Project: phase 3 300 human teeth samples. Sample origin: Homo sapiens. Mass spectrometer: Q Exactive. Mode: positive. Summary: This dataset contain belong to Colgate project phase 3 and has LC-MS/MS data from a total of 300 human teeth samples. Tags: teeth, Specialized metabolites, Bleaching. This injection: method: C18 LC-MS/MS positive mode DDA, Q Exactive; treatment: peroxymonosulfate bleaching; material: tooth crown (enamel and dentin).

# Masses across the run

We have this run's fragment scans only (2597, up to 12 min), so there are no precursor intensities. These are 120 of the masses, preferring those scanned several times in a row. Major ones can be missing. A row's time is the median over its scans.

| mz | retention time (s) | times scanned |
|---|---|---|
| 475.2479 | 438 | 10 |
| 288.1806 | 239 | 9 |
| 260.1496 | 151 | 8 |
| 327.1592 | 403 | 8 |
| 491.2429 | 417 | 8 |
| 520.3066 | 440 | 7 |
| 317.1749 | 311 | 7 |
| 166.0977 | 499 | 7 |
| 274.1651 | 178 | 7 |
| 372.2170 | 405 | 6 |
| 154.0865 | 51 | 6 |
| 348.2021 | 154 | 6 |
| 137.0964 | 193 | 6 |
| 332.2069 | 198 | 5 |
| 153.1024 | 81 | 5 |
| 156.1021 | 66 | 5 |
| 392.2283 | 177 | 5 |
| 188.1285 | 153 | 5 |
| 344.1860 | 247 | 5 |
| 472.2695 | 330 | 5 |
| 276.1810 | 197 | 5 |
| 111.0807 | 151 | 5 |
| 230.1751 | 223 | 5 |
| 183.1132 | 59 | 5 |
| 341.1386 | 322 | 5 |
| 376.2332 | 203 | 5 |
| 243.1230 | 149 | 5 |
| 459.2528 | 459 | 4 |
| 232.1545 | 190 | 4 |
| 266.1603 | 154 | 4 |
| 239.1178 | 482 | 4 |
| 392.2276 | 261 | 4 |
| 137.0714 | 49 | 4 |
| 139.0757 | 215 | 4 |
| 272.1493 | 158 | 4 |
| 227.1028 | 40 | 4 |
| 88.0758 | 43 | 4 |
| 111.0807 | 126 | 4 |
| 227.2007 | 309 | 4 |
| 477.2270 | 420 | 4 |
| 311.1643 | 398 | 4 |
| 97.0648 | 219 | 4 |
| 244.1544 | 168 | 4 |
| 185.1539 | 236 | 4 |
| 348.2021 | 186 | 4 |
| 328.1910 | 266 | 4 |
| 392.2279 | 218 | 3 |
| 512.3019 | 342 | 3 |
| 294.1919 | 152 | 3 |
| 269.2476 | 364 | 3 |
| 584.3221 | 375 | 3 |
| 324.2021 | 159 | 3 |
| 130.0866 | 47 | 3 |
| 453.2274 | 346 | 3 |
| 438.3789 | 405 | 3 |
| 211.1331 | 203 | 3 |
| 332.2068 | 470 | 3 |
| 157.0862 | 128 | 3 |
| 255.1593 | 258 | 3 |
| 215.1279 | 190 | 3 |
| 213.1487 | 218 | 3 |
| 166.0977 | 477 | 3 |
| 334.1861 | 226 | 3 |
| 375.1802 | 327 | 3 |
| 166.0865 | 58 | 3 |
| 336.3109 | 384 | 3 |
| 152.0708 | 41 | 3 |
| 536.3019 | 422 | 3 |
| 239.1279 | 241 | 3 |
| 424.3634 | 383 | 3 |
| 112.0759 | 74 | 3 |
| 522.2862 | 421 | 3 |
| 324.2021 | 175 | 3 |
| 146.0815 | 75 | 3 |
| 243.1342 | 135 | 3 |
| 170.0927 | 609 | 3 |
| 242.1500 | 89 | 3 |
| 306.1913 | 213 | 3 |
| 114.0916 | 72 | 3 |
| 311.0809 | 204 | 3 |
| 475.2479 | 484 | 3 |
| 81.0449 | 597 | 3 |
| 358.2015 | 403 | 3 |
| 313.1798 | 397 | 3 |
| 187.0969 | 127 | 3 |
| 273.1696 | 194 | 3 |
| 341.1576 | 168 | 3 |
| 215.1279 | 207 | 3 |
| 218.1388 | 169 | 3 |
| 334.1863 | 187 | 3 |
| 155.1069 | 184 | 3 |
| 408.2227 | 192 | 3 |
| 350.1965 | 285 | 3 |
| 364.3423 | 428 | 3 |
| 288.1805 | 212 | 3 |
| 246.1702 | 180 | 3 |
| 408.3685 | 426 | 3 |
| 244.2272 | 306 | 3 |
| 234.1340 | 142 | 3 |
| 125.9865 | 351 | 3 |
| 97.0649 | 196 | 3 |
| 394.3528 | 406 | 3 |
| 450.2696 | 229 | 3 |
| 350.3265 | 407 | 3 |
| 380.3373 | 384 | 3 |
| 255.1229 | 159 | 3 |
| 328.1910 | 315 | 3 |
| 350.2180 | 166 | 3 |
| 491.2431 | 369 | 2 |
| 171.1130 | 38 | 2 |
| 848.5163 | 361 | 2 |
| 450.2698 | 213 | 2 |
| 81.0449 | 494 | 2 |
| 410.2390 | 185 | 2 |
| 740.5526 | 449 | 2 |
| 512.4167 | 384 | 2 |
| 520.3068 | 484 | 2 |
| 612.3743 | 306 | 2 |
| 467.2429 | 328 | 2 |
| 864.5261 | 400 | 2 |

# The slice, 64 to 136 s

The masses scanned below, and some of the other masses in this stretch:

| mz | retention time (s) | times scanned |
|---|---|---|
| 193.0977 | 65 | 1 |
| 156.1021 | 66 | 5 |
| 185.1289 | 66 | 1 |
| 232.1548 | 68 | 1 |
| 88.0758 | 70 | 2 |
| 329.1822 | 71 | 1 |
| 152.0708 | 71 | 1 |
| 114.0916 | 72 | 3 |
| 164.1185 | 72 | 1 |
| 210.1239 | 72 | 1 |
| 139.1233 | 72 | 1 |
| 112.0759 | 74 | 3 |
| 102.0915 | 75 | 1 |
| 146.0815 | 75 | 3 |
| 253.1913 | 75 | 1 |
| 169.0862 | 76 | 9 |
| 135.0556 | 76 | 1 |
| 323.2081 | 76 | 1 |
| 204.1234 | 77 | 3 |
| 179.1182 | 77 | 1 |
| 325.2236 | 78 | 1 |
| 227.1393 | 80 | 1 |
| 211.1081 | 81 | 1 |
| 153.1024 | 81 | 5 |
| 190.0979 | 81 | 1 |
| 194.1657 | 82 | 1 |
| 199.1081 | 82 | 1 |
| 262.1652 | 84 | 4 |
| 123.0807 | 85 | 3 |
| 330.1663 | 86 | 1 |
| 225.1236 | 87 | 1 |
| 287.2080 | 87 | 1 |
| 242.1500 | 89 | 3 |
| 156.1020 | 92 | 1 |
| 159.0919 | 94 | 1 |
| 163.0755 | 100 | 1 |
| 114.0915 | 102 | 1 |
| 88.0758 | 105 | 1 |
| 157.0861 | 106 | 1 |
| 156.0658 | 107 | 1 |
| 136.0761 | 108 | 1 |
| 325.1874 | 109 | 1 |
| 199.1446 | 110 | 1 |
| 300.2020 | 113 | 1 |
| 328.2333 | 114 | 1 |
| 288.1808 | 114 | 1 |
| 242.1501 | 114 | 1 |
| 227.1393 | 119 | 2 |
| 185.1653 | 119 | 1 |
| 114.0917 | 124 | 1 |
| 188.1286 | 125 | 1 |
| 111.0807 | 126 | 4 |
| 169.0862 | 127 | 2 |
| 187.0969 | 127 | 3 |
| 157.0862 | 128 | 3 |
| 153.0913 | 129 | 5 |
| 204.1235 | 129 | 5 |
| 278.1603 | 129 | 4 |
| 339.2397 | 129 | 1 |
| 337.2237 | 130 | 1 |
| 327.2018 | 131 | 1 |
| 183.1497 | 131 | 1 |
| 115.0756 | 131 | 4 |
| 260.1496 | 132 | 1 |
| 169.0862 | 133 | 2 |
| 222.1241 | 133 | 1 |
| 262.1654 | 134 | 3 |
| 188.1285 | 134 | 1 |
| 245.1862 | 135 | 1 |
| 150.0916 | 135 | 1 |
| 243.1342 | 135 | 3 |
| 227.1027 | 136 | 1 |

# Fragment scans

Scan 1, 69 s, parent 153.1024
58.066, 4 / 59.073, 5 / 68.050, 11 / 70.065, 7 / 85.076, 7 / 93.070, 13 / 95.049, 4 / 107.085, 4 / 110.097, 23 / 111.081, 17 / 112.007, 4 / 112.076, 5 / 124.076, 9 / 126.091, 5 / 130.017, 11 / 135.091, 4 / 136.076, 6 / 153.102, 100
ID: The ion is C8H13N2O+.
Assigned peaks: 58.066: C3H8N+ loss of C5H5NO; 68.050: C4H6N+ loss of C4H7NO; 70.065: C4H8N+ loss of C4H5NO; 85.076: C4H9N2+ loss of C4H4O; 93.070: C7H9+ loss of CH4N2O; 95.049: C6H7O+ loss of C2H6N2; 110.097: C7H12N+ loss of HNCO; 111.081: C7H11O+ loss of CH2N2; 112.076: C6H10NO+ loss of C2H3N; 124.076: C7H10NO+ loss of CH3N; 126.091: C7H12NO+ loss of HCN; 135.091: C8H11N2+ loss of H2O; 136.076: C8H10NO+ loss of NH3; 153.102: C8H13N2O+ precursor

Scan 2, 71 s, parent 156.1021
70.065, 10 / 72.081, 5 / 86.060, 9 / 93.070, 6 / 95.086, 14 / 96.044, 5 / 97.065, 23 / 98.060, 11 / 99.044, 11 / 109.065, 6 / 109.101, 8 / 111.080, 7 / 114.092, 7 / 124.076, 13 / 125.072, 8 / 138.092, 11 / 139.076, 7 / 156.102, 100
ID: The ion is C8H14NO2+.
Assigned peaks: 70.065: C4H8N+ loss of C4H6O2; 72.081: C4H10N+ loss of C4H4O2; 86.060: C4H8NO+ loss of C4H6O; 93.070: C7H9+ loss of CH5NO2; 95.086: C7H11+ loss of CH3NO2; 96.044: C5H6NO+ loss of C3H8O; 97.065: C6H9O+ loss of C2H5NO; 98.060: C5H8NO+ loss of C3H6O; 99.044: C5H7O2+ loss of C3H7N; 109.065: C7H9O+ loss of CH5NO; 111.080: C7H11O+ loss of CH3NO; 114.092: C6H12NO+ loss of C2H2O; 124.076: C7H10NO+ loss of CH4O; 138.092: C8H12NO+ loss of H2O; 139.076: C8H11O2+ loss of NH3; 156.102: C8H14NO2+ precursor

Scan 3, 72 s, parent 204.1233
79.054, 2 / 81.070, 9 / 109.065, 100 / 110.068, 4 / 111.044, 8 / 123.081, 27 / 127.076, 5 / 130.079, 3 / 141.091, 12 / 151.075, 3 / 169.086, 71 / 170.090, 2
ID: The ion is C9H18NO4+.
Assigned peaks: 81.070: C6H9+; 109.065: C7H9O+; 111.044: C6H7O2+; 127.076: C7H11O2+ loss of C2H7NO2; 141.091: C8H13O2+ loss of CH5NO2; 169.086: C9H13O3+ loss of H2O + NH3

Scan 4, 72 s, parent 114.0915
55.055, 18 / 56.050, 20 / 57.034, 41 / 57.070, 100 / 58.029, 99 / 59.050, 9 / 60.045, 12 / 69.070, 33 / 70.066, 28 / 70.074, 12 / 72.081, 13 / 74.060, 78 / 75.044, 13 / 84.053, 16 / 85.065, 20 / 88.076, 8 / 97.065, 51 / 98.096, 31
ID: The ion is C6H12NO+.
Assigned peaks: 55.055: C4H7+ loss of C2H5NO; 56.050: C3H6N+ loss of C3H6O; 57.034: C3H5O+ loss of C3H7N; 57.070: C4H9+ loss of C2H3NO; 58.029: C2H4NO+ loss of C4H8; 59.050: C3H7O+ loss of C3H5N; 60.045: C2H6NO+ loss of C4H6; 69.070: C5H9+ loss of CH3NO; 70.066: C4H8N+ loss of C2H4O; 72.081: C4H10N+ loss of C2H2O; 74.060: C3H8NO+ loss of C3H4; 85.065: C5H9O+ loss of CH3N; 88.076: C4H10NO+ loss of C2H2; 97.065: C6H9O+ loss of NH3

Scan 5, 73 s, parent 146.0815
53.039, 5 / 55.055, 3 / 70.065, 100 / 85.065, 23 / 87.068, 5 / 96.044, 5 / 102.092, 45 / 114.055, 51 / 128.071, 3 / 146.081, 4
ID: Likely formula C6H11NO3 ([M+H]+, ion C6H12NO3+).
Assigned peaks: 53.039: C4H5+ loss of C2H7NO3; 70.065: C4H8N+ loss of C2H4O3; 85.065: C5H9O+ loss of CH3NO2; 96.044: C5H6NO+; 102.092: C5H12NO+ loss of CO2; 114.055: C5H8NO2+ loss of CH4O; 146.081: C6H12NO3+ precursor

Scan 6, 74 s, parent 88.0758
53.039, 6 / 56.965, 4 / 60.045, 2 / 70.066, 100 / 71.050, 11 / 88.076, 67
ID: Likely formula C4H9NO ([M+H]+, ion C4H10NO+).
Assigned peaks: 53.039: C4H5+ loss of H2O + NH3; 70.066: C4H8N+ loss of H2O; 71.050: C4H7O+ loss of NH3; 88.076: C4H10NO+ precursor
Candidates for C4H9NO [M+H]+, with the chance of each: 0.12 3-aminobut-3-en-2-ol, C=C(N)C(C)O; 0.04 1-aminobut-3-en-1-ol, C=CCC(N)O; 0.04 2-methylazetidin-2-ol, CC1(O)CCN1; 0.80 other

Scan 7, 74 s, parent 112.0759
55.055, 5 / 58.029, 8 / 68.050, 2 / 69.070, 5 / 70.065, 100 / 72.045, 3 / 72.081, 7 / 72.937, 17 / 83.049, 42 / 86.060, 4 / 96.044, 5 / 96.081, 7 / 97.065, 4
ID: The ion is C6H10NO+.
Assigned peaks: 55.055: C4H7+ loss of C2H3NO; 58.029: C2H4NO+ loss of C4H6; 69.070: C5H9+ loss of HNCO; 70.065: C4H8N+ loss of C2H2O; 83.049: C5H7O+ loss of CH3N; 96.044: C5H6NO+ loss of CH4
Candidates, with the chance of each: 0.11 3-methyl-N-methylidenebut-2-enamide, C=NC(=O)C=C(C)C as [M+H]+; 0.04 N-(hydroxymethyl)-3-methylbut-2-enamide, CC(C)=CC(=O)NCO as [M+H-H2O]+; 0.85 other

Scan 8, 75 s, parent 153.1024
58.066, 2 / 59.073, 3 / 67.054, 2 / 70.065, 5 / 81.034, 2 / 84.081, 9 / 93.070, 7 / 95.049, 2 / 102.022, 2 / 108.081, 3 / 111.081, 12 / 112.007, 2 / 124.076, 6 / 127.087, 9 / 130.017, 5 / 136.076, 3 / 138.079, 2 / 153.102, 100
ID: The ion is C8H13N2O+.
Assigned peaks: 58.066: C3H8N+ loss of C5H5NO; 67.054: C5H7+ loss of C3H6N2O; 70.065: C4H8N+ loss of C4H5NO; 81.034: C5H5O+ loss of C3H8N2; 84.081: C5H10N+ loss of C3H3NO; 93.070: C7H9+ loss of CH4N2O; 95.049: C6H7O+ loss of C2H6N2; 108.081: C7H10N+ loss of CH3NO; 111.081: C7H11O+ loss of CH2N2; 124.076: C7H10NO+ loss of CH3N; 127.087: C6H11N2O+ loss of C2H2; 136.076: C8H10NO+ loss of NH3; 138.079: C7H10N2O+•; 153.102: C8H13N2O+ precursor

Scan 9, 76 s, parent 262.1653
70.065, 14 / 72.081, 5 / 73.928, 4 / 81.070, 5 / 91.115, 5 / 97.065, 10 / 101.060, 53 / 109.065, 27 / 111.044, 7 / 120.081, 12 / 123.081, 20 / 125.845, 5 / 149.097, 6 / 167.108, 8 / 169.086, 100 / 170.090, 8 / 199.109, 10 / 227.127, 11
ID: Likely formula C12H20O5 ([M+NH4]+, ion C12H24NO5+).
Assigned peaks: 81.070: C6H9+; 97.065: C6H9O+; 101.060: C5H9O2+; 109.065: C7H9O+; 111.044: C6H7O2+; 149.097: C10H13O+; 167.108: C10H15O2+; 169.086: C9H13O3+; 227.127: C12H19O4+ loss of H2O + NH3

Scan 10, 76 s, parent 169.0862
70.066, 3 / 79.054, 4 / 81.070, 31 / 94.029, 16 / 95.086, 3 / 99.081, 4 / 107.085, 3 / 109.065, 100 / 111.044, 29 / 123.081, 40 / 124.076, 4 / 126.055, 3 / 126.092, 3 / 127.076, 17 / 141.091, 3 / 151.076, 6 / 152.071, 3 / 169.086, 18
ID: The ion is C9H13O3+.
Assigned peaks: 81.070: C6H9+ loss of C3H4O3; 99.081: C6H11O+ loss of C3H2O2; 109.065: C7H9O+ loss of C2H4O2; 111.044: C6H7O2+ loss of C3H6O; 127.076: C7H11O2+ loss of C2H2O; 151.076: C9H11O2+ loss of H2O; 169.086: C9H13O3+ precursor

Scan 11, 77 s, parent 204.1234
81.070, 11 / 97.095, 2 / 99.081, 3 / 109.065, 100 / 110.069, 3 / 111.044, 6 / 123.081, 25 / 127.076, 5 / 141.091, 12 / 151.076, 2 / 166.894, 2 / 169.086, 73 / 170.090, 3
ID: Likely formula C9H14O4 ([M+NH4]+, ion C9H18NO4+).
Assigned peaks: 81.070: C6H9+; 109.065: C7H9O+; 111.044: C6H7O2+; 127.076: C7H11O2+ loss of C2H7NO2; 141.091: C8H13O2+ loss of CH5NO2; 169.086: C9H13O3+ loss of H2O + NH3
Candidates for C9H14O4 [M+NH4]+, with the chance of each: 0.06 3-(2,2-dimethyl-5-oxooxolan-3-yl)propanoic acid, CC1(C)OC(=O)CC1CCC(=O)O; 0.04 3-hydroxy-5,5-dimethyl-3-(2-oxopropyl)oxolan-2-one, CC(=O)CC1(O)CC(C)(C)OC1=O; 0.90 other

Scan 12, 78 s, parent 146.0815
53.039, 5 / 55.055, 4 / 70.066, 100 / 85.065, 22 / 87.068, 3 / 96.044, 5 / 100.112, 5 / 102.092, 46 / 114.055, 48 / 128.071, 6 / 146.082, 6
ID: Likely formula C6H11NO3 ([M+H]+, ion C6H12NO3+).
Assigned peaks: 53.039: C4H5+ loss of C2H7NO3; 70.066: C4H8N+ loss of C2H4O3; 85.065: C5H9O+ loss of CH3NO2; 96.044: C5H6NO+; 102.092: C5H12NO+ loss of CO2; 114.055: C5H8NO2+ loss of CH4O; 128.071: C6H10NO2+ loss of H2O; 146.082: C6H12NO3+ precursor

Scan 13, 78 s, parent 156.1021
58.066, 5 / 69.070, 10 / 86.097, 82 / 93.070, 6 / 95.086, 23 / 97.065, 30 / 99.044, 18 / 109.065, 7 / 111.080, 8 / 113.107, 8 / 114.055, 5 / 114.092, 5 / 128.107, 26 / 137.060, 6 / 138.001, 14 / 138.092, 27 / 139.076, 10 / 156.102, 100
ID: The ion is C8H14NO2+.
Assigned peaks: 58.066: C3H8N+ loss of C5H6O2; 69.070: C5H9+ loss of C3H5NO2; 86.097: C5H12N+ loss of C3H2O2; 93.070: C7H9+ loss of CH5NO2; 95.086: C7H11+ loss of CH3NO2; 97.065: C6H9O+ loss of C2H5NO; 99.044: C5H7O2+ loss of C3H7N; 109.065: C7H9O+ loss of CH5NO; 111.080: C7H11O+ loss of CH3NO; 114.055: C5H8NO2+ loss of C3H6; 114.092: C6H12NO+ loss of C2H2O; 128.107: C7H14NO+ loss of CO; 138.092: C8H12NO+ loss of H2O; 139.076: C8H11O2+ loss of NH3; 156.102: C8H14NO2+ precursor

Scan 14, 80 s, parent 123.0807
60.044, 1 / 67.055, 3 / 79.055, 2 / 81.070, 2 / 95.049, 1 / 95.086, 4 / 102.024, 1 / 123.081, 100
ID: The ion is C8H11O+.
Assigned peaks: 67.055: C5H7+ loss of C3H4O; 79.055: C6H7+ loss of C2H4O; 81.070: C6H9+ loss of C2H2O; 95.049: C6H7O+ loss of C2H4; 95.086: C7H11+ loss of CO

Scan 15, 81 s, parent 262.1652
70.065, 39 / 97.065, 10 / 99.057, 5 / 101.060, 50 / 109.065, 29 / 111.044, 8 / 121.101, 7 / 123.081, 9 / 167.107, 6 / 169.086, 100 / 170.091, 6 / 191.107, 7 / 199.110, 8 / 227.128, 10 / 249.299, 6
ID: The ion is C12H24NO5+.
Assigned peaks: 97.065: C6H9O+; 101.060: C5H9O2+; 109.065: C7H9O+; 111.044: C6H7O2+; 121.101: C9H13+; 167.107: C10H15O2+; 169.086: C9H13O3+; 191.107: C12H15O2+; 227.128: C12H19O4+ loss of H2O + NH3

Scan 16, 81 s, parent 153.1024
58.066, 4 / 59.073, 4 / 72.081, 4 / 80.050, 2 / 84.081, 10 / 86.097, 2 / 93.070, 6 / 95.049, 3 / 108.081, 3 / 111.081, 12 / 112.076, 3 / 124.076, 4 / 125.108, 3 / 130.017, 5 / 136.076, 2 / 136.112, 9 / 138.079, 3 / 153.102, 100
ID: The ion is C8H13N2O+.
Assigned peaks: 58.066: C3H8N+ loss of C5H5NO; 72.081: C4H10N+ loss of C4H3NO; 80.050: C5H6N+ loss of C3H7NO; 84.081: C5H10N+ loss of C3H3NO; 86.097: C5H12N+ loss of C3HNO; 93.070: C7H9+ loss of CH4N2O; 95.049: C6H7O+ loss of C2H6N2; 108.081: C7H10N+ loss of CH3NO; 111.081: C7H11O+ loss of CH2N2; 112.076: C6H10NO+ loss of C2H3N; 124.076: C7H10NO+ loss of CH3N; 125.108: C7H13N2+ loss of CO; 136.076: C8H10NO+ loss of NH3; 138.079: C7H10N2O+•; 153.102: C8H13N2O+ precursor

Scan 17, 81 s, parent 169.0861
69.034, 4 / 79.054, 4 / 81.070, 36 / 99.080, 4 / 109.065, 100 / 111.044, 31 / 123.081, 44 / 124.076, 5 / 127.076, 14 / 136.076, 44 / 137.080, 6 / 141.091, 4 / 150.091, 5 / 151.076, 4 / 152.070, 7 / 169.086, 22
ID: Likely formula C9H12O3 ([M+H]+, ion C9H13O3+).
Assigned peaks: 69.034: C4H5O+; 79.054: C6H7+ loss of C3H6O3; 81.070: C6H9+ loss of C3H4O3; 109.065: C7H9O+ loss of C2H4O2; 111.044: C6H7O2+ loss of C3H6O; 127.076: C7H11O2+ loss of C2H2O; 141.091: C8H13O2+ loss of CO; 151.076: C9H11O2+ loss of H2O; 169.086: C9H13O3+ precursor
Candidates for C9H12O3 [M+H]+, with the chance of each: 0.22 3-methyl-2-(3-oxobutyl)-2H-furan-5-one, CC(=O)CCC1OC(=O)C=C1C; 0.10 3,5-dimethyl-5-(2-oxopropyl)furan-2-one, CC(=O)CC1(C)C=C(C)C(=O)O1; 0.05 CC(=O)CCC1=C(C)COC1=O (in silico); 0.63 other

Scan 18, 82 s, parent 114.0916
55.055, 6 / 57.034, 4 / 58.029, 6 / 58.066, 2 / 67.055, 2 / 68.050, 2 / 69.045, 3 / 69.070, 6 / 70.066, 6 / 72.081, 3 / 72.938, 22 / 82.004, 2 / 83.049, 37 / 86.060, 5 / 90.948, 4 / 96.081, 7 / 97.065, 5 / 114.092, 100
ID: The ion is C6H12NO+. May be an in-source fragment.
Assigned peaks: 55.055: C4H7+ loss of C2H5NO; 57.034: C3H5O+ loss of C3H7N; 58.029: C2H4NO+ loss of C4H8; 58.066: C3H8N+ loss of C3H4O; 67.055: C5H7+ loss of CH5NO; 68.050: C4H6N+ loss of C2H6O; 69.070: C5H9+ loss of CH3NO; 70.066: C4H8N+ loss of C2H4O; 72.081: C4H10N+ loss of C2H2O; 83.049: C5H7O+ loss of CH5N; 86.060: C4H8NO+ loss of C2H4; 96.081: C6H10N+ loss of H2O; 97.065: C6H9O+ loss of NH3; 114.092: C6H12NO+ precursor

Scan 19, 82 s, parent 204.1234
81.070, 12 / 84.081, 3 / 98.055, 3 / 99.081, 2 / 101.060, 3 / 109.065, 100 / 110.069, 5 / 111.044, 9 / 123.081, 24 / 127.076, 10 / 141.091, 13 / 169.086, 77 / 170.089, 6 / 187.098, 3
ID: The ion is C9H18NO4+.
Assigned peaks: 81.070: C6H9+; 109.065: C7H9O+; 111.044: C6H7O2+; 127.076: C7H11O2+ loss of C2H7NO2; 141.091: C8H13O2+ loss of CH5NO2; 169.086: C9H13O3+ loss of H2O + NH3

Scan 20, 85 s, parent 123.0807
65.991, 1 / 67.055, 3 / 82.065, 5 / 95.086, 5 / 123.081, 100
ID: The ion is C8H11O+.
Assigned peaks: 67.055: C5H7+ loss of C3H4O; 95.086: C7H11+ loss of CO
Candidates for C8H10O [M+H]+, with the chance of each: 0.04 4-ethylidene-3-methylcyclopent-2-en-1-one, CC=C1CC(=O)C=C1C; 0.04 2,6-dimethyl-7-oxabicyclo[2.2.1]hepta-2,5-diene, CC1=CC2C=C(C)C1O2; 0.03 3,4-dimethylcyclopenta-1,4-diene-1-carbaldehyde, CC1=CC(C=O)=CC1C; 0.89 other

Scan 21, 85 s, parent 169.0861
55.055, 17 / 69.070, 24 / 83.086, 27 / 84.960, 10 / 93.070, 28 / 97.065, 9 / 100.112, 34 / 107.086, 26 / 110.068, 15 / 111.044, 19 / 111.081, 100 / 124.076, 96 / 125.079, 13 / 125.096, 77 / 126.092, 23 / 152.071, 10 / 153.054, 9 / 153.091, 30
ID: The ion is C9H13O3+. May be an in-source fragment.
Assigned peaks: 55.055: C4H7+; 69.070: C5H9+; 83.086: C6H11+ loss of C3H2O3; 93.070: C7H9+ loss of C2H4O3; 97.065: C6H9O+ loss of C3H4O2; 107.086: C8H11+ loss of CH2O3; 111.044: C6H7O2+ loss of C3H6O; 111.081: C7H11O+ loss of C2H2O2; 125.096: C8H13O+ loss of CO2; 153.054: C8H9O3+ loss of CH4

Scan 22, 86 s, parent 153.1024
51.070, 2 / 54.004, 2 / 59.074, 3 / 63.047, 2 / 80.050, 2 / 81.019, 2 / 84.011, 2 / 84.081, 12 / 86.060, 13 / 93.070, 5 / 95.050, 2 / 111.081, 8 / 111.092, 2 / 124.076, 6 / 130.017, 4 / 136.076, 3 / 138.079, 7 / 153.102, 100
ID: The ion is C8H13N2O+.
Assigned peaks: 80.050: C5H6N+ loss of C3H7NO; 84.081: C5H10N+ loss of C3H3NO; 86.060: C4H8NO+ loss of C4H5N; 93.070: C7H9+ loss of CH4N2O; 95.050: C6H7O+ loss of C2H6N2; 111.081: C7H11O+ loss of CH2N2; 111.092: C6H11N2+ loss of C2H2O; 124.076: C7H10NO+ loss of CH3N; 136.076: C8H10NO+ loss of NH3; 138.079: C7H10N2O+•; 153.102: C8H13N2O+ precursor

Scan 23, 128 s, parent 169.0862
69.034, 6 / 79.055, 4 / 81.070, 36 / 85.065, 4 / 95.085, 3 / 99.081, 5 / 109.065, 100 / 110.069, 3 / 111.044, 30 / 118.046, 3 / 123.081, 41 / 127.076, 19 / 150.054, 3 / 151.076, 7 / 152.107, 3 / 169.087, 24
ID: The ion is C9H13O3+.
Assigned peaks: 69.034: C4H5O+; 81.070: C6H9+ loss of C3H4O3; 99.081: C6H11O+ loss of C3H2O2; 109.065: C7H9O+ loss of C2H4O2; 111.044: C6H7O2+ loss of C3H6O; 127.076: C7H11O2+ loss of C2H2O; 151.076: C9H11O2+ loss of H2O; 169.087: C9H13O3+ precursor

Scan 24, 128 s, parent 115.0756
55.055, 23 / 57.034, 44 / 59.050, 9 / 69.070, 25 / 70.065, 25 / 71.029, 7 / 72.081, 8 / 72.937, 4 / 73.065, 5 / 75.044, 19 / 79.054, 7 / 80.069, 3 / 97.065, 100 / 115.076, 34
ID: Formula only (level 4): ion C6H11O2+; adduct uncertain.
Assigned peaks: 55.055: C4H7+ loss of C2H4O2; 57.034: C3H5O+ loss of C3H6O; 59.050: C3H7O+ loss of C3H4O; 69.070: C5H9+ loss of CH2O2; 73.065: C4H9O+ loss of C2H2O; 75.044: C3H7O2+ loss of C3H4; 79.054: C6H7+ loss of 2 H2O; 97.065: C6H9O+ loss of H2O; 115.076: C6H11O2+ precursor

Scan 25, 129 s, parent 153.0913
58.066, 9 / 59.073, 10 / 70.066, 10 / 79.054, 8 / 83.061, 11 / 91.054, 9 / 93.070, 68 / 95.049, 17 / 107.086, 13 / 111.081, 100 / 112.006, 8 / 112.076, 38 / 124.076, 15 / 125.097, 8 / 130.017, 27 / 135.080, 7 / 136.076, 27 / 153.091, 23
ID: The ion is C9H13O2+.
Assigned peaks: 79.054: C6H7+ loss of C3H6O2; 91.054: C7H7+ loss of C2H6O2; 93.070: C7H9+ loss of C2H4O2; 95.049: C6H7O+ loss of C3H6O; 107.086: C8H11+ loss of CH2O2; 111.081: C7H11O+ loss of C2H2O; 125.097: C8H13O+ loss of CO; 135.080: C9H11O+ loss of H2O; 153.091: C9H13O2+ precursor

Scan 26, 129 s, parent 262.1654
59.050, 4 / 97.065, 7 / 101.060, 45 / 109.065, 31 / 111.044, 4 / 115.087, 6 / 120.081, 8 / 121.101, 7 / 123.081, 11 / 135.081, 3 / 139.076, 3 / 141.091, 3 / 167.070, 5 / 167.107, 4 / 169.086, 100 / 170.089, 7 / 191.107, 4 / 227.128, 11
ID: Likely formula C12H20O5 ([M+NH4]+, ion C12H24NO5+).
Assigned peaks: 97.065: C6H9O+; 101.060: C5H9O2+; 109.065: C7H9O+; 111.044: C6H7O2+; 121.101: C9H13+; 167.070: C9H11O3+; 167.107: C10H15O2+; 169.086: C9H13O3+; 227.128: C12H19O4+ loss of H2O + NH3

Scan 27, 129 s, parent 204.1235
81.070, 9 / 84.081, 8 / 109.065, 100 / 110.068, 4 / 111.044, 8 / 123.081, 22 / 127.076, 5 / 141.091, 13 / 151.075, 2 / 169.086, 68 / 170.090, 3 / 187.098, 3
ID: The ion is C9H18NO4+. Likely class: Lactones.
Assigned peaks: 81.070: C6H9+; 109.065: C7H9O+; 111.044: C6H7O2+; 127.076: C7H11O2+ loss of C2H7NO2; 141.091: C8H13O2+ loss of CH5NO2; 169.086: C9H13O3+ loss of H2O + NH3

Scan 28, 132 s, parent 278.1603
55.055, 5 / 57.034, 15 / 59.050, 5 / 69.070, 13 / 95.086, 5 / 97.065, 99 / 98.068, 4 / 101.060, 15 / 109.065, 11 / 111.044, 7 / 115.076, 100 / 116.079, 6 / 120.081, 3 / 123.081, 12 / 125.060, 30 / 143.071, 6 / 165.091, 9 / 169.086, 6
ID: Likely formula C12H20O6 ([M+NH4]+, ion C12H24NO6+).
Assigned peaks: 55.055: C4H7+; 57.034: C3H5O+; 59.050: C3H7O+; 69.070: C5H9+; 95.086: C7H11+; 97.065: C6H9O+; 101.060: C5H9O2+; 109.065: C7H9O+; 111.044: C6H7O2+; 115.076: C6H11O2+; 125.060: C7H9O2+; 143.071: C7H11O3+; 165.091: C10H13O2+; 169.086: C9H13O3+

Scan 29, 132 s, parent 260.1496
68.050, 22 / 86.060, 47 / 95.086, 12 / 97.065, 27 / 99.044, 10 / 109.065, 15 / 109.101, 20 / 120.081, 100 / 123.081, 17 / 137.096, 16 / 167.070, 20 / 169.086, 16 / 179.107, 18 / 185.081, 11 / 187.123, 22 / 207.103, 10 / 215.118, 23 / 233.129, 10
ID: The ion is C12H22NO5+.
Assigned peaks: 95.086: C7H11+; 97.065: C6H9O+; 99.044: C5H7O2+; 109.065: C7H9O+; 109.101: C8H13+; 137.096: C9H13O+; 167.070: C9H11O3+; 169.086: C9H13O3+ loss of C3H9NO2; 179.107: C11H15O2+; 185.081: C9H13O4+ loss of C3H9NO; 207.103: C12H15O3+ loss of 2 H2O + NH3

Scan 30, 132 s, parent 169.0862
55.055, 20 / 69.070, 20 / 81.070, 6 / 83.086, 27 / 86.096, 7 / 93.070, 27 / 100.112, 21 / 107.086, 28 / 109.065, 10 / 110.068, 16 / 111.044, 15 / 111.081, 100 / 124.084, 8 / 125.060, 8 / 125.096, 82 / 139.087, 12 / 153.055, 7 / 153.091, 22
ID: The ion is C9H13O3+.
Assigned peaks: 55.055: C4H7+; 69.070: C5H9+; 81.070: C6H9+ loss of C3H4O3; 83.086: C6H11+ loss of C3H2O3; 93.070: C7H9+ loss of C2H4O3; 107.086: C8H11+ loss of CH2O3; 109.065: C7H9O+ loss of C2H4O2; 111.044: C6H7O2+ loss of C3H6O; 111.081: C7H11O+ loss of C2H2O2; 125.060: C7H9O2+ loss of C2H4O; 125.096: C8H13O+ loss of CO2; 153.055: C8H9O3+ loss of CH4

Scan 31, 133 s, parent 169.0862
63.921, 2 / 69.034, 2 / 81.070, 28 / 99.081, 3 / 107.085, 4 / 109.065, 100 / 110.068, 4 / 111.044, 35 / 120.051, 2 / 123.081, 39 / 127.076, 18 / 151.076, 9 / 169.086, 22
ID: The ion is C9H13O3+.
Assigned peaks: 81.070: C6H9+ loss of C3H4O3; 107.085: C8H11+ loss of CH2O3; 109.065: C7H9O+ loss of C2H4O2; 111.044: C6H7O2+ loss of C3H6O; 127.076: C7H11O2+ loss of C2H2O; 151.076: C9H11O2+ loss of H2O; 169.086: C9H13O3+ precursor

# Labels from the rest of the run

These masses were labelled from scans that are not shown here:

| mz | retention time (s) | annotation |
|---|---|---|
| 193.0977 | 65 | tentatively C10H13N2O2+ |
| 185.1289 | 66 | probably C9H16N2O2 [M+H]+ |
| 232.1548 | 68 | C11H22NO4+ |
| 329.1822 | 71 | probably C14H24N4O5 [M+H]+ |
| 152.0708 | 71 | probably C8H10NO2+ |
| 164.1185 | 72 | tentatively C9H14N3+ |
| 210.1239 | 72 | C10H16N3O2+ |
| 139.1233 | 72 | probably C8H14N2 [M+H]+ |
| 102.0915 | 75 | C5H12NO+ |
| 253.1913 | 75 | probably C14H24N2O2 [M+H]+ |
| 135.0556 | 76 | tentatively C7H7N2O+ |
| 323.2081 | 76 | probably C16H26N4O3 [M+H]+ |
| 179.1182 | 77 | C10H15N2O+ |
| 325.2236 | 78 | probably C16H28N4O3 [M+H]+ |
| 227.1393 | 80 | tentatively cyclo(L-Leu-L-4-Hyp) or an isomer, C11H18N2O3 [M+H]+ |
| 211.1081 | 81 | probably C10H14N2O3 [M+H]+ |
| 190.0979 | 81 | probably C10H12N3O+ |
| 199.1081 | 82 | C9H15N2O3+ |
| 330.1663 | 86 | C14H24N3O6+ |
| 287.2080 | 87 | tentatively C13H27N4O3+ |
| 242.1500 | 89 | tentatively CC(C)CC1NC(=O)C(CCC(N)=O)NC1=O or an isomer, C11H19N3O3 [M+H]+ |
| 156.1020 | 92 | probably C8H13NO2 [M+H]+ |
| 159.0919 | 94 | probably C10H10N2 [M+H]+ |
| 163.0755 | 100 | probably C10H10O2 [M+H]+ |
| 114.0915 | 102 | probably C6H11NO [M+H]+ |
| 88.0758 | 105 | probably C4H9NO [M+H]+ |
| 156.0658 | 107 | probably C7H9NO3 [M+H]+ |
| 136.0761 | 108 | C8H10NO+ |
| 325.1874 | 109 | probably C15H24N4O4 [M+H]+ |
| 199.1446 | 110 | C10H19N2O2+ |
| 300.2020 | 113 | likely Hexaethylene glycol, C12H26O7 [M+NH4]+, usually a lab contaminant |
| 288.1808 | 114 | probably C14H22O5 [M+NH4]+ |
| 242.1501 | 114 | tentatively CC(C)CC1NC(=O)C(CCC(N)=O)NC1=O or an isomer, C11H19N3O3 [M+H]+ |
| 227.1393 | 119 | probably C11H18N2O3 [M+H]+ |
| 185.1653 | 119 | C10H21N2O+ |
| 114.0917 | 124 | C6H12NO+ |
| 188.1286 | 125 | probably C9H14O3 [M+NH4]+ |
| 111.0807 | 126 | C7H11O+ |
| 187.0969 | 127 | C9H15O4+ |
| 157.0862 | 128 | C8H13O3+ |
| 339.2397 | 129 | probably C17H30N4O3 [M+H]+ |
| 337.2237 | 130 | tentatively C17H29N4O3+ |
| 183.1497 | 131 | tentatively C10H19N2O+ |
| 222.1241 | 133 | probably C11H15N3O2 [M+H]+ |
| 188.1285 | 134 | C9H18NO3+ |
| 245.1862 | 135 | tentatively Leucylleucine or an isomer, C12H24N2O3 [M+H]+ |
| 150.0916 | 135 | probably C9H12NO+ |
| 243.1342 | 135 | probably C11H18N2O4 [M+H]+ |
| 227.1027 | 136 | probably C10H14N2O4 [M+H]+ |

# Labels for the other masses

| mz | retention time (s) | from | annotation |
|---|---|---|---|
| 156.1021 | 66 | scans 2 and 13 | C8H14NO2+ |
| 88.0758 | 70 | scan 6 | probably C4H9NO [M+H]+ |
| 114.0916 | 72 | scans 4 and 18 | C6H12NO+ |
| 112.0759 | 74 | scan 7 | C6H10NO+ |
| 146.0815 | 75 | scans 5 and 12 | probably C6H11NO3 [M+H]+ |
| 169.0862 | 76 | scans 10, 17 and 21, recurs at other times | probably C9H12O3 [M+H]+ (perhaps background, or a peak's tail) |
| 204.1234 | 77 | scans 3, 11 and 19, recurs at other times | probably C9H14O4 [M+NH4]+ (perhaps background, or a peak's tail) |
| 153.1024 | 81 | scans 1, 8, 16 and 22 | C8H13N2O+ |
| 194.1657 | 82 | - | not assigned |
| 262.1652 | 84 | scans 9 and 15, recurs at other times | probably C12H20O5 [M+NH4]+ (perhaps background, or a peak's tail) |
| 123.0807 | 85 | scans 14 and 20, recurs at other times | C8H11O+ (perhaps background, or a peak's tail) |
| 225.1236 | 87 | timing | probably [M+H-NH3]+ of the molecule that gives 242.1500 (tentatively CC(C)CC1NC(=O)C(CCC(N)=O)NC1=O or an isomer) |
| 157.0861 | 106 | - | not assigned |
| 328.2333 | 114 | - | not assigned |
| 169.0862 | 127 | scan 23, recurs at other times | C9H13O3+ (perhaps background, or a peak's tail) |
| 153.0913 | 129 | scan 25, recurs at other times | C9H13O2+ (perhaps background, or a peak's tail) |
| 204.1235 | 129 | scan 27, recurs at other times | C9H18NO4+ (perhaps background, or a peak's tail) |
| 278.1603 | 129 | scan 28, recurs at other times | probably C12H20O6 [M+NH4]+ (perhaps background, or a peak's tail) |
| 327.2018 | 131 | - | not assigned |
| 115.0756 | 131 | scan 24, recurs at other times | C6H11O2+ (perhaps background, or a peak's tail) |
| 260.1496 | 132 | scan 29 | C12H22NO5+ |
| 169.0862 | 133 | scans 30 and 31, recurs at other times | C9H13O3+ (perhaps background, or a peak's tail) |
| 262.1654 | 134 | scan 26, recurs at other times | probably C12H20O5 [M+NH4]+ (perhaps background, or a peak's tail) |

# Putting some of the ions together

- At 89 s, 2 masses probably come from one molecule, tentatively CC(C)CC1NC(=O)C(CCC(N)=O)NC1=O or an isomer (C11H19N3O3): 242.1500 [M+H]+ and 225.1236 [M+H-NH3]+.